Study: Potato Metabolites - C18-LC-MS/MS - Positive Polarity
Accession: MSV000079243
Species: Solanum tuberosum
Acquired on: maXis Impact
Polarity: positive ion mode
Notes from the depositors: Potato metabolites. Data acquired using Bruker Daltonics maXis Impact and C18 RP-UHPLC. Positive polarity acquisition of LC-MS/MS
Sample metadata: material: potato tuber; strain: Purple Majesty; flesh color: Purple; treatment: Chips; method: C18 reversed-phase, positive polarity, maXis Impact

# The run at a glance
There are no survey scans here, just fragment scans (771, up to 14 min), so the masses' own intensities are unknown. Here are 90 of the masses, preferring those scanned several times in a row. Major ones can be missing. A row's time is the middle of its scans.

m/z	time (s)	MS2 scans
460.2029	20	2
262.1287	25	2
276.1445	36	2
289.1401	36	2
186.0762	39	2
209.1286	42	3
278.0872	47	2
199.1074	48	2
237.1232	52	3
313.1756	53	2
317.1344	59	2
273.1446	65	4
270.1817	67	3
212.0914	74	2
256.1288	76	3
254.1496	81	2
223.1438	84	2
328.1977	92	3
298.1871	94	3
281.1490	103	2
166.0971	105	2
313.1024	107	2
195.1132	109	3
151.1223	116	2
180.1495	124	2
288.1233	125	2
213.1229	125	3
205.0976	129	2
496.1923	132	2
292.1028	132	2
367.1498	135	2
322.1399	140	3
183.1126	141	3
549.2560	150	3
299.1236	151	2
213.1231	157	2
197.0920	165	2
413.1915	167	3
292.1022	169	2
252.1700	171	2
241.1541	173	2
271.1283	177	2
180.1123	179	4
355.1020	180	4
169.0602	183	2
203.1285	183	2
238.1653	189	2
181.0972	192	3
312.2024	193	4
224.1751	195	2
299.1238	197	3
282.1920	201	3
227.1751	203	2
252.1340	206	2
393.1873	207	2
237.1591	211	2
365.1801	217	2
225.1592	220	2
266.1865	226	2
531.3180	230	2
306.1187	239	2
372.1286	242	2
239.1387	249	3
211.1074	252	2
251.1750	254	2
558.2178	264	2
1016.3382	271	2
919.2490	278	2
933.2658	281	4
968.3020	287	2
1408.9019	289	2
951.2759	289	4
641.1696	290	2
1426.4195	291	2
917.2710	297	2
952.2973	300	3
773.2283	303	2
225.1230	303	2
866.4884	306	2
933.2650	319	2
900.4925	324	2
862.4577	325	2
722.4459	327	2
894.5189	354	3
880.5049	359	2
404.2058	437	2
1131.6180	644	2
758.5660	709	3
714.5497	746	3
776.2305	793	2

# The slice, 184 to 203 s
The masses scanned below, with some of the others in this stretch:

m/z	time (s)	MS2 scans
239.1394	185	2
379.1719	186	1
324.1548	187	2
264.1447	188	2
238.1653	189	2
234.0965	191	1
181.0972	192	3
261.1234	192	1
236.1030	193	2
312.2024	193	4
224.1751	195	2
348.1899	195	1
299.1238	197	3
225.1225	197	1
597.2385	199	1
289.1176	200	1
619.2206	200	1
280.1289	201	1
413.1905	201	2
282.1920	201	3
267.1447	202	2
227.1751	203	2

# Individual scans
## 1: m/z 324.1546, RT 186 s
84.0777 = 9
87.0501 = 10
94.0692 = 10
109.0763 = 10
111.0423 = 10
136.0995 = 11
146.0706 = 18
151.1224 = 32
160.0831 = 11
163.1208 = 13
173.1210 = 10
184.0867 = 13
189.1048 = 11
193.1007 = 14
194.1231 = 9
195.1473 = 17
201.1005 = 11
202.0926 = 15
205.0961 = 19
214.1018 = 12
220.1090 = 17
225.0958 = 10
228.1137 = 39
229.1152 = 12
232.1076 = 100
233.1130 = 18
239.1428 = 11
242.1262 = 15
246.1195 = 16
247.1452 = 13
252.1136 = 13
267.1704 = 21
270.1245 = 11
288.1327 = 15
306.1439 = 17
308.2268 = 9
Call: Ion formula probably C15H22N3O5+. Another ion of the same compound would help confirm this.
Peak assignments: 306.1439 C15H20N3O4+ (H2O lost) | 288.1327 C15H18N3O3+ (2 H2O lost) | 270.1245 C15H16N3O2+ (3 H2O lost) | 252.1136 C15H14N3O+ | 247.1452 C14H19N2O2+ (CH3NO3 lost) | 242.1262 C11H18N2O4+• | 232.1076 C12H14N3O2+ (C3H8O3 lost) | 228.1137 C13H14N3O+ | 205.0961 C11H13N2O2+ (C4H9NO3 lost) | 201.1005 C12H13N2O+ (C3H9NO4 lost) | 195.1473 C11H19N2O+ (C4H3NO4 lost) | 184.0867 C13H12O+• | 151.1224 C9H15N2+ (C6H7NO5 lost) | 146.0706 C8H8N3+ (C7H14O5 lost) | 136.0995 C8H12N2+• | 111.0423 C4H5N3O+• | 109.0763 C6H9N2+

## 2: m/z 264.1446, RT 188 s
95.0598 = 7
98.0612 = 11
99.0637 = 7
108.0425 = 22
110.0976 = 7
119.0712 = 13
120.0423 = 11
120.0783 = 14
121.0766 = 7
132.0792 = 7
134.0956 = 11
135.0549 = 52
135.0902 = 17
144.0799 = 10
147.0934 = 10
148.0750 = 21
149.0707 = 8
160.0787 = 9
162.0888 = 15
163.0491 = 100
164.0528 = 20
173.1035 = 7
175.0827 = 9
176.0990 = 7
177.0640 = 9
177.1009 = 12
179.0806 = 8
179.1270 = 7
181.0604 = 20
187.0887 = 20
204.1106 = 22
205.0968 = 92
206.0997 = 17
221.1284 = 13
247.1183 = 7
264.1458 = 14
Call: Ion formula probably C12H18N5O2+.
Peak assignments: 264.1458 precursor | 247.1183 C12H15N4O2+ (NH3 lost) | 205.0968 C11H13N2O2+ (CH5N3 lost) | 181.0604 C6H7N5O2+• | 179.0806 C9H11N2O2+ (C3H7N3 lost) | 177.1009 C10H13N2O+ (C2H5N3O lost) | 173.1035 C6H13N4O2+ (C6H5N lost) | 163.0491 C8H7N2O2+ (C4H11N3 lost) | 162.0888 C8H10N4+• | 149.0707 C8H9N2O+ (C4H9N3O lost) | 148.0750 C9H10NO+ (C3H8N4O lost) | 144.0799 C10H10N+ (C2H8N4O2 lost) | 135.0902 C8H11N2+ (C4H7N3O2 lost) | 135.0549 C7H7N2O+ (C5H11N3O lost) | 134.0956 C9H12N+ (C3H6N4O2 lost) | 121.0766 C7H9N2+ (C5H9N3O2 lost) | 120.0423 C5H4N4+• | 108.0425 C4H4N4+• | 95.0598 C5H7N2+ (C7H11N3O2 lost)

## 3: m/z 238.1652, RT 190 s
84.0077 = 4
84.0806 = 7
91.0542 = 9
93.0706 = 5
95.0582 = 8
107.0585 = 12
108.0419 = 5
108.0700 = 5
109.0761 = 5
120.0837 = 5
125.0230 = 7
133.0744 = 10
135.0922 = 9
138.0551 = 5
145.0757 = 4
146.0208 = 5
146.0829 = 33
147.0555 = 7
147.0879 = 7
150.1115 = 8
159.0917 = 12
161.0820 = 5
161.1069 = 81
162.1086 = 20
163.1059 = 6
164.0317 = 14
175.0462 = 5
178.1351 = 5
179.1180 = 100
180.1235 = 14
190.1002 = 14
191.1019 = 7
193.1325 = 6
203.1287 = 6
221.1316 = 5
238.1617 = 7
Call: By mass alone: 150.1115 C6H16NO3+, 109.0761 C6H9N2+. Candidate ion formulas, none certain: C11H20N5O+, score 0.11.

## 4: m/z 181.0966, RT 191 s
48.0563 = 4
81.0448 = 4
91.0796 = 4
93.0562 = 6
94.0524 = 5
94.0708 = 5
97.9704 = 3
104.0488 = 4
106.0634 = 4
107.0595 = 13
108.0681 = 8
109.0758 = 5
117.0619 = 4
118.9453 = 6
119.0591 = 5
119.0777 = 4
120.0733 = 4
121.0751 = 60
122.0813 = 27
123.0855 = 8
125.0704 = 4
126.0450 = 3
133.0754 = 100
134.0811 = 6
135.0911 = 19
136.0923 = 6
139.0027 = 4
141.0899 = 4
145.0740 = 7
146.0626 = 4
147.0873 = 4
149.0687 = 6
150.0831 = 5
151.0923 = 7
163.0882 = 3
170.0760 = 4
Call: Ion formula C9H13N2O2+; adduct and structure open.
Peak assignments: 135.0911 C8H11N2+ (CH2O2 lost) | 133.0754 C8H9N2+ (CH4O2 lost) | 121.0751 C7H9N2+ (C2H4O2 lost) | 119.0591 C7H7N2+ (C2H6O2 lost) | 109.0758 C6H9N2+ (C3H4O2 lost) | 107.0595 C6H7N2+ (C3H6O2 lost)

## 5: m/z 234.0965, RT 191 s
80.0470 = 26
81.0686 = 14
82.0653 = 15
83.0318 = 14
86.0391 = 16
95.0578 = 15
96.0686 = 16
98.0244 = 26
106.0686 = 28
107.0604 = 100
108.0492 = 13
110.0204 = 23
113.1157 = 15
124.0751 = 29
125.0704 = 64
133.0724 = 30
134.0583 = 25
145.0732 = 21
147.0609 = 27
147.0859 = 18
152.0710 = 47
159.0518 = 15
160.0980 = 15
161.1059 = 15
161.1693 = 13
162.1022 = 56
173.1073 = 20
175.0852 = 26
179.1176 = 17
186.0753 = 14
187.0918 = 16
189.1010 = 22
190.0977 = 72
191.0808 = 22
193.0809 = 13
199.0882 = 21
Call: By mass alone: 98.0244 C4H4NO2+, 82.0653 C5H8N+.

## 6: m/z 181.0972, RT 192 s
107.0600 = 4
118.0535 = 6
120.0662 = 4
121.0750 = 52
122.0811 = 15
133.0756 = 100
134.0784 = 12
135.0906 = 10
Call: Ion formula C9H13N2O2+; adduct and structure open.
Peak assignments: 135.0906 C8H11N2+ (CH2O2 lost) | 133.0756 C8H9N2+ (CH4O2 lost) | 121.0750 C7H9N2+ (C2H4O2 lost) | 107.0600 C6H7N2+ (C3H6O2 lost)

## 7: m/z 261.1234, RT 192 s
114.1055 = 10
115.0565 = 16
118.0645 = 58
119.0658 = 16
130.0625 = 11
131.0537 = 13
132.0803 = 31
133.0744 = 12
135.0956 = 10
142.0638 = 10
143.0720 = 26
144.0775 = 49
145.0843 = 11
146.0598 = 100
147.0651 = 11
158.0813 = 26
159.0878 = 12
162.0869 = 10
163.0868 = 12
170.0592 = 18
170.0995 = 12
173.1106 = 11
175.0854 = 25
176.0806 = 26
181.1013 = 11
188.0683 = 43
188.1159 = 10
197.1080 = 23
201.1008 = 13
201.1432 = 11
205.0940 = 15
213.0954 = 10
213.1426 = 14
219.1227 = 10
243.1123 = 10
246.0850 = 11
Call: Likely formula C14H16N2O3 ([M+H]+, ion C14H17N2O3+).
Chance of each structure for C14H16N2O3 [M+H]+: 3-(1H-indol-3-yl)-2-(propanoylamino)propanoic acid, CCC(=O)NC(Cc1c[nH]c2ccccc12)C(=O)O (in silico) (7%) | 3-(1H-indol-3-yl)-2-(2-oxopropylamino)propanoic acid, CC(=O)CNC(Cc1c[nH]c2ccccc12)C(=O)O (5%) | none of these (88%)
Peak assignments: 243.1123 C14H15N2O2+ (H2O lost) | 201.1008 C12H13N2O+ (C2H4O2 lost) | 197.1080 C13H13N2+ (CH2O2 + H2O lost) | 175.0854 C10H11N2O+ (C4H6O2 lost) | 170.0592 C11H8NO+ (C3H9NO2 lost) | 163.0868 C9H11N2O+ (C5H6O2 lost) | 158.0813 C7H12NO3+ (C7H5N lost) | 146.0598 C9H8NO+ (C5H9NO2 lost) | 143.0720 C10H9N+• | 142.0638 C10H8N+ (C4H9NO3 lost) | 132.0803 C9H10N+ (C5H7NO3 lost) | 118.0645 C8H8N+ (C6H9NO3 lost)

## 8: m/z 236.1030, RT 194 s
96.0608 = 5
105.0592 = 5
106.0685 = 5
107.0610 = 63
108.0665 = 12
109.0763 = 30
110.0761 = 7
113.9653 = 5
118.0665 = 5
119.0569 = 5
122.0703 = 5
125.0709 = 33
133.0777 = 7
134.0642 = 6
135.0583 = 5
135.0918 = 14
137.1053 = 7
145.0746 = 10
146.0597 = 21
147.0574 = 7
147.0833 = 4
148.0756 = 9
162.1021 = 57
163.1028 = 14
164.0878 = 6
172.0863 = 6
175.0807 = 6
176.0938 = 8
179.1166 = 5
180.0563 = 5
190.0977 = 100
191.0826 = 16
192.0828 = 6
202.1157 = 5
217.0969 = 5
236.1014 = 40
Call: Ion formula C11H14N3O3+; adduct and structure open.
Peak assignments: 236.1014 precursor | 191.0826 C10H11N2O2+ (CH3NO lost) | 190.0977 C10H12N3O+ (CH2O2 lost) | 172.0863 C10H10N3+ (CH2O2 + H2O lost) | 162.1021 C9H12N3+ (C2H2O3 lost) | 148.0756 C9H10NO+ (C2H4N2O2 lost) | 146.0597 C9H8NO+ (C2H6N2O2 lost) | 145.0746 C9H9N2+ (C2H5NO3 lost) | 135.0918 C8H11N2+ (C3H3NO3 lost) | 125.0709 C6H9N2O+ (C5H5NO2 lost) | 122.0703 C6H8N3+ (C5H6O3 lost) | 109.0763 C6H9N2+ (C5H5NO3 lost) | 107.0610 C6H7N2+ (C5H7NO3 lost)

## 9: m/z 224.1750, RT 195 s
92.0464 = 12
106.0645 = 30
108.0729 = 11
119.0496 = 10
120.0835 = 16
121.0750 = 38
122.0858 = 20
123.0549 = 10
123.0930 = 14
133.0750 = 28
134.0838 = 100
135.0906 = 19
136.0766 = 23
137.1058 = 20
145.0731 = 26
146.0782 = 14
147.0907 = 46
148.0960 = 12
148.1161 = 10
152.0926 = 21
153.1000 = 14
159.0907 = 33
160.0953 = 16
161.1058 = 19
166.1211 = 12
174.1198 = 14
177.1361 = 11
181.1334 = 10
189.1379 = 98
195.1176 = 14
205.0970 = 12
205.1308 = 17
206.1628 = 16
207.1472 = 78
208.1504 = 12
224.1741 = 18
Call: Ion formula probably C12H22N3O+. Another ion of the same compound would help confirm this.
Peak assignments: 224.1741 precursor | 207.1472 C12H19N2O+ (NH3 lost) | 189.1379 C12H17N2+ (H2O + NH3 lost) | 181.1334 C10H17N2O+ (C2H5N lost) | 166.1211 C10H16NO+ (C2H6N2 lost) | 161.1058 C10H13N2+ | 147.0907 C9H11N2+ | 137.1058 C8H13N2+ (C4H9NO lost) | 136.0766 C8H10NO+ (C4H12N2 lost) | 135.0906 C8H11N2+ (C4H11NO lost) | 134.0838 C8H10N2+• | 123.0549 C6H7N2O+ (C6H15N lost) | 121.0750 C7H9N2+ (C5H13NO lost) | 119.0496 C8H7O+ | 106.0645 C7H8N+ (C5H14N2O lost)

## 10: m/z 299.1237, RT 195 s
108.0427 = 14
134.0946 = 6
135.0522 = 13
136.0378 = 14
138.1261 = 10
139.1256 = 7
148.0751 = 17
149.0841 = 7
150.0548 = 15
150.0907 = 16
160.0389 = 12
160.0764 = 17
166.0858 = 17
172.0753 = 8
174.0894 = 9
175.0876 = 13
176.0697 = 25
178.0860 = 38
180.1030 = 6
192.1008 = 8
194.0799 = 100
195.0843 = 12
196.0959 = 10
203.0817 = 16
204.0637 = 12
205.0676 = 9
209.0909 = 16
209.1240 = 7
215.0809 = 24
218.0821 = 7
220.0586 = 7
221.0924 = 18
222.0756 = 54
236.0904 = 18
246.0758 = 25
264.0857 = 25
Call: Ion formula probably C13H19N2O6+.
Peak assignments: 264.0857 C13H14NO5+ (H2O + NH3 lost) | 246.0758 C13H12NO4+ (2 H2O + NH3 lost) | 236.0904 C12H14NO4+ (CH5NO2 lost) | 222.0756 C11H12NO4+ (C2H7NO2 lost) | 221.0924 C11H13N2O3+ (C2H6O3 lost) | 220.0586 C11H10NO4+ | 218.0821 C12H12NO3+ | 215.0809 C12H11N2O2+ | 209.0909 C10H13N2O3+ (C3H6O3 lost) | 204.0637 C11H10NO3+ | 203.0817 C11H11N2O2+ | 196.0959 C10H14NO3+ (C3H5NO3 lost) | 194.0799 C10H12NO3+ (C3H7NO3 lost) | 192.1008 C11H14NO2+ (C2H5NO4 lost) | 178.0860 C10H12NO2+ (C3H7NO4 lost) | 176.0697 C10H10NO2+ (C3H9NO4 lost) | 175.0876 C10H11N2O+ (C3H8O5 lost) | 172.0753 C11H10NO+ | 166.0858 C9H12NO2+ (C4H7NO4 lost) | 160.0764 C10H10NO+ (C3H9NO5 lost) | 160.0389 C9H6NO2+ | 150.0907 C9H12NO+ (C4H7NO5 lost) | 150.0548 C8H8NO2+ (C5H11NO4 lost) | 148.0751 C9H10NO+ (C4H9NO5 lost) | 136.0378 C7H6NO2+ (C6H13NO4 lost)

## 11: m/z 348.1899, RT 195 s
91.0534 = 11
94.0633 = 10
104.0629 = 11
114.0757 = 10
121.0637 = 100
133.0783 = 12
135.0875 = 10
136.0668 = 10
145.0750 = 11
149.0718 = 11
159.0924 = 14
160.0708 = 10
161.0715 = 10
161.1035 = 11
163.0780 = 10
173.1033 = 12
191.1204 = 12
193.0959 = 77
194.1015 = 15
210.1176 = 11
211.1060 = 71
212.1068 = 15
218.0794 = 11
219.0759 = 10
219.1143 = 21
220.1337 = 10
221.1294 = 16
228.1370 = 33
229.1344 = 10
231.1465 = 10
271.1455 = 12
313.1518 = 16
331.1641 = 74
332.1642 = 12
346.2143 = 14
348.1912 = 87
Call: Neutral losses: NH3 to 331.1641, H2O + NH3 to 313.1518. Candidate ion formulas, none certain: C18H26N3O4+, score 0.49; C16H27N3NaO4+, score 0.20.

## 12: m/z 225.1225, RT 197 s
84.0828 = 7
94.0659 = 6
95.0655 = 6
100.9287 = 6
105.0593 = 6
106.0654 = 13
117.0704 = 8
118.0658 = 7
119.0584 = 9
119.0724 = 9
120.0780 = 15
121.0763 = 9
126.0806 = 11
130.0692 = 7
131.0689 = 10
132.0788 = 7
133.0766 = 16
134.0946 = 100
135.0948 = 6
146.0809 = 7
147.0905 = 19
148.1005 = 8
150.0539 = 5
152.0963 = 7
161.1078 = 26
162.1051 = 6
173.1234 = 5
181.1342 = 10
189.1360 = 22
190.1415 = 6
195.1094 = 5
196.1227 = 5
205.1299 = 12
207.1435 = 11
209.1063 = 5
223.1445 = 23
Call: Likely formula C11H16N2O3 ([M+H]+, ion C11H17N2O3+). This scan alone may not settle the call.
Peak assignments: 181.1342 C10H17N2O+ (CO2 lost) | 161.1078 C10H13N2+ (CH2O2 + H2O lost) | 150.0539 C8H8NO2+ (C3H9NO lost) | 147.0905 C9H11N2+ (C2H6O3 lost) | 146.0809 C6H12NO3+ (C5H5N lost) | 133.0766 C8H9N2+ (C3H8O3 lost) | 131.0689 C6H11O3+ (C5H6N2 lost) | 121.0763 C7H9N2+ (C4H8O3 lost) | 118.0658 C8H8N+ (C3H9NO3 lost) | 117.0704 C9H9+ (C2H8N2O3 lost) | 106.0654 C7H8N+ (C4H9NO3 lost) | 94.0659 C6H8N+ (C5H9NO3 lost)

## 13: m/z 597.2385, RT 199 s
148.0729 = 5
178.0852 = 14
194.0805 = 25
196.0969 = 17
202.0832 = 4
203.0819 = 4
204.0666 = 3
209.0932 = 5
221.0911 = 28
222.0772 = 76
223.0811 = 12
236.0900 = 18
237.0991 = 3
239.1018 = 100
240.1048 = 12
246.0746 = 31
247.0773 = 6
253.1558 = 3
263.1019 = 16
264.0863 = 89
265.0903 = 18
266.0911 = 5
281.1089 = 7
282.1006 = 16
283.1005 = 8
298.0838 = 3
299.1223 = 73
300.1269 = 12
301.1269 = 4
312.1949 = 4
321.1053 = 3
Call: Ion formula probably C26H37N4O12+.
Peak assignments: 299.1223 C13H19N2O6+ | 282.1006 C19H12N3+ | 264.0863 C13H14NO5+ | 263.1019 C13H15N2O4+ | 246.0746 C13H12NO4+ | 239.1018 C11H15N2O4+ | 222.0772 C11H12NO4+ | 221.0911 C11H13N2O3+ | 209.0932 C10H13N2O3+ | 196.0969 C10H14NO3+ | 194.0805 C10H12NO3+ | 178.0852 C10H12NO2+

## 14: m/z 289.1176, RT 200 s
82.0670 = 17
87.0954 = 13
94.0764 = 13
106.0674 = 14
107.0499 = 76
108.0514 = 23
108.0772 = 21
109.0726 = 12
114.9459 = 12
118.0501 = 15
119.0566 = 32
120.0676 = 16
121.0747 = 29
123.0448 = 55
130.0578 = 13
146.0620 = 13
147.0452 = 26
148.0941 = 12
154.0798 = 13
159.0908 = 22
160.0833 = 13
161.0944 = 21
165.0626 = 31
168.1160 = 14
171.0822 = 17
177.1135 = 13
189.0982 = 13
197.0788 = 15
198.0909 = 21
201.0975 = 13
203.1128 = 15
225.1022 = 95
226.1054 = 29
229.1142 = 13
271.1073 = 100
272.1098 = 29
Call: Likely formula C15H16N2O4 ([M+H]+, ion C15H17N2O4+).
Chance of each structure for C15H16N2O4 [M+H]+: Apaziquone, Cn1c(C=CCO)c(CO)c2c1C(=O)C=C(N1CC1)C2=O (46%) | none of these (54%)
Peak assignments: 271.1073 C15H15N2O3+ (H2O lost) | 225.1022 C14H13N2O+ (CH2O2 + H2O lost) | 198.0909 C13H12NO+ (C2H5NO3 lost) | 159.0908 C10H11N2+ (C5H6O4 lost) | 123.0448 C7H7O2+ (C8H10N2O2 lost) | 121.0747 C7H9N2+ (C8H8O4 lost) | 120.0676 C7H8N2+• | 118.0501 C4H8NO3+ (C11H9NO lost) | 107.0499 C7H7O+ (C8H10N2O3 lost)

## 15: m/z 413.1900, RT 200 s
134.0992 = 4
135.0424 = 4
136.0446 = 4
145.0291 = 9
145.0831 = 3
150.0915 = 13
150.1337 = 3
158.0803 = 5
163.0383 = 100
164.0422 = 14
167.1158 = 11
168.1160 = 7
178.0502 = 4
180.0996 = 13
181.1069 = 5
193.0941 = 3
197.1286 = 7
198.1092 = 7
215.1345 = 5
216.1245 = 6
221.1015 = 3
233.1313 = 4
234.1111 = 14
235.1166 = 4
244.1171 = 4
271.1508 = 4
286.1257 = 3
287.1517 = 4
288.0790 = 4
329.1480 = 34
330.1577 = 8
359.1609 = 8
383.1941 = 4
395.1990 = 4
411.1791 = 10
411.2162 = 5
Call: Likely formula C19H28N2O8 ([M+H]+, ion C19H29N2O8+). Likely class: Cinnamic acids and derivatives.
Chance of each structure for C19H28N2O8 [M+H]+: O=C(C=Cc1ccc(O)c(O)c1)NCCCCNCC(=O)C(O)C(O)C(O)CO (in silico) (18%) | none of these (82%)
Peak assignments: 359.1609 C19H23N2O5+ (3 H2O lost) | 329.1480 C18H21N2O4+ | 244.1171 C11H18NO5+ (C8H11NO3 lost) | 234.1111 C13H16NO3+ (C6H13NO5 lost) | 197.1286 C10H17N2O2+ | 181.1069 C7H17O5+ | 163.0383 C9H7O3+ | 158.0803 C7H12NO3+ | 150.0915 C9H12NO+ | 145.0291 C9H5O2+

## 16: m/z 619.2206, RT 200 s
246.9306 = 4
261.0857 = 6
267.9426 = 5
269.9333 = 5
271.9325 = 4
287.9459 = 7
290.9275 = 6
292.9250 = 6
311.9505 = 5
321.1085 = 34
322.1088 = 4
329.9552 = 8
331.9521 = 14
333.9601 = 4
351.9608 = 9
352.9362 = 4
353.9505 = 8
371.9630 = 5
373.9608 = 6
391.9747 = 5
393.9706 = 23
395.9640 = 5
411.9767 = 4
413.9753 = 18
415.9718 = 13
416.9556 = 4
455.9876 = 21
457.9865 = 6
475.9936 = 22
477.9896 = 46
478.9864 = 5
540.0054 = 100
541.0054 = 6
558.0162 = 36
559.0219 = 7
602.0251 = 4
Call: Ion formula probably C26H36N4NaO12+. Another ion of the same compound would help confirm this. Much of the strong signal is not assigned to this ion.

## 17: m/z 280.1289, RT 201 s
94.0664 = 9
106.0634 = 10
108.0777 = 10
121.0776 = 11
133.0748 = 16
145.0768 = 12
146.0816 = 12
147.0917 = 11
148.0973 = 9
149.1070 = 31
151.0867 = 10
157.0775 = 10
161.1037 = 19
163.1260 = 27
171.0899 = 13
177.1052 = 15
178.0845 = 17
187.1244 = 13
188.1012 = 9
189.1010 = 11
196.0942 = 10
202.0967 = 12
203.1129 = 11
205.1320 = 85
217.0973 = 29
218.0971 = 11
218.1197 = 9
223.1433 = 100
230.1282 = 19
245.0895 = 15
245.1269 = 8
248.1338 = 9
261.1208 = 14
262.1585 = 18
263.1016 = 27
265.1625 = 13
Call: Neutral losses: NH3 to 263.1016, C5H7NO3 to 151.0867. By mass alone: 148.0973 C6H14NO3+, 146.0816 C6H12NO3+.

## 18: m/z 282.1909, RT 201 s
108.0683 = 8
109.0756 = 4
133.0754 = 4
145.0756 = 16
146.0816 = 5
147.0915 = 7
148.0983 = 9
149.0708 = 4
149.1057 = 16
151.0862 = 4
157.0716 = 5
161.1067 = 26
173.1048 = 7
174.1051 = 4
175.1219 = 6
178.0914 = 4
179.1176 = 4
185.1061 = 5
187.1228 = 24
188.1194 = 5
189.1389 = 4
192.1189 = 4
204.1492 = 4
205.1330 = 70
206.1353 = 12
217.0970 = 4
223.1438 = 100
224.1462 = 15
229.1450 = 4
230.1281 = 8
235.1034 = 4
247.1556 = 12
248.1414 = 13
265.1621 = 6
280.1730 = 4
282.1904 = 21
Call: Ion formula probably C13H24N5O2+.
Peak assignments: 282.1904 precursor | 247.1556 C13H19N4O+ (H2O + NH3 lost) | 223.1438 C12H19N2O2+ (CH5N3 lost) | 205.1330 C12H17N2O+ (CH7N3O lost) | 204.1492 C12H18N3+ (CH6N2O2 lost) | 189.1389 C12H17N2+ (CH7N3O2 lost) | 187.1228 C12H15N2+ | 185.1061 C12H13N2+ | 179.1176 C10H15N2O+ (C3H9N3O lost) | 175.1219 C11H15N2+ (C2H9N3O2 lost) | 161.1067 C10H13N2+ (C3H11N3O2 lost) | 157.0716 C5H9N4O2+ (C8H15N lost) | 151.0862 C8H11N2O+ (C5H13N3O lost) | 147.0915 C9H11N2+ (C4H13N3O2 lost) | 145.0756 C9H9N2+ | 133.0754 C8H9N2+ (C5H15N3O2 lost)

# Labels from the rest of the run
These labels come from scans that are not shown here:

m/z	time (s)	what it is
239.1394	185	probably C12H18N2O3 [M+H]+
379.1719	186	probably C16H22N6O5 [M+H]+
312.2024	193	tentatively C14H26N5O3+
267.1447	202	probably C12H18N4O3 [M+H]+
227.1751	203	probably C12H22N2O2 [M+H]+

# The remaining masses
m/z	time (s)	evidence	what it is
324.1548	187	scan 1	tentatively C15H22N3O5+
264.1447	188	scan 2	tentatively C12H18N5O2+
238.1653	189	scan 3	not assigned
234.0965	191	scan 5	not assigned
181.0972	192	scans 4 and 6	C9H13N2O2+
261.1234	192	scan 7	probably C14H16N2O3 [M+H]+
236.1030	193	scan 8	C11H14N3O3+
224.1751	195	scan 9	tentatively C12H22N3O+
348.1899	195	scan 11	not assigned
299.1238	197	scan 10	tentatively C13H19N2O6+
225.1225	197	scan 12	probably C11H16N2O3 [M+H]+
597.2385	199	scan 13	tentatively C26H37N4O12+
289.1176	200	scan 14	probably C15H16N2O4 [M+H]+
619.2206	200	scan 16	tentatively C26H36N4NaO12+ (the spectrum may be mixed)
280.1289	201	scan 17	not assigned
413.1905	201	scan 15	probably C19H28N2O8 [M+H]+
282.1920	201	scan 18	tentatively C13H24N5O2+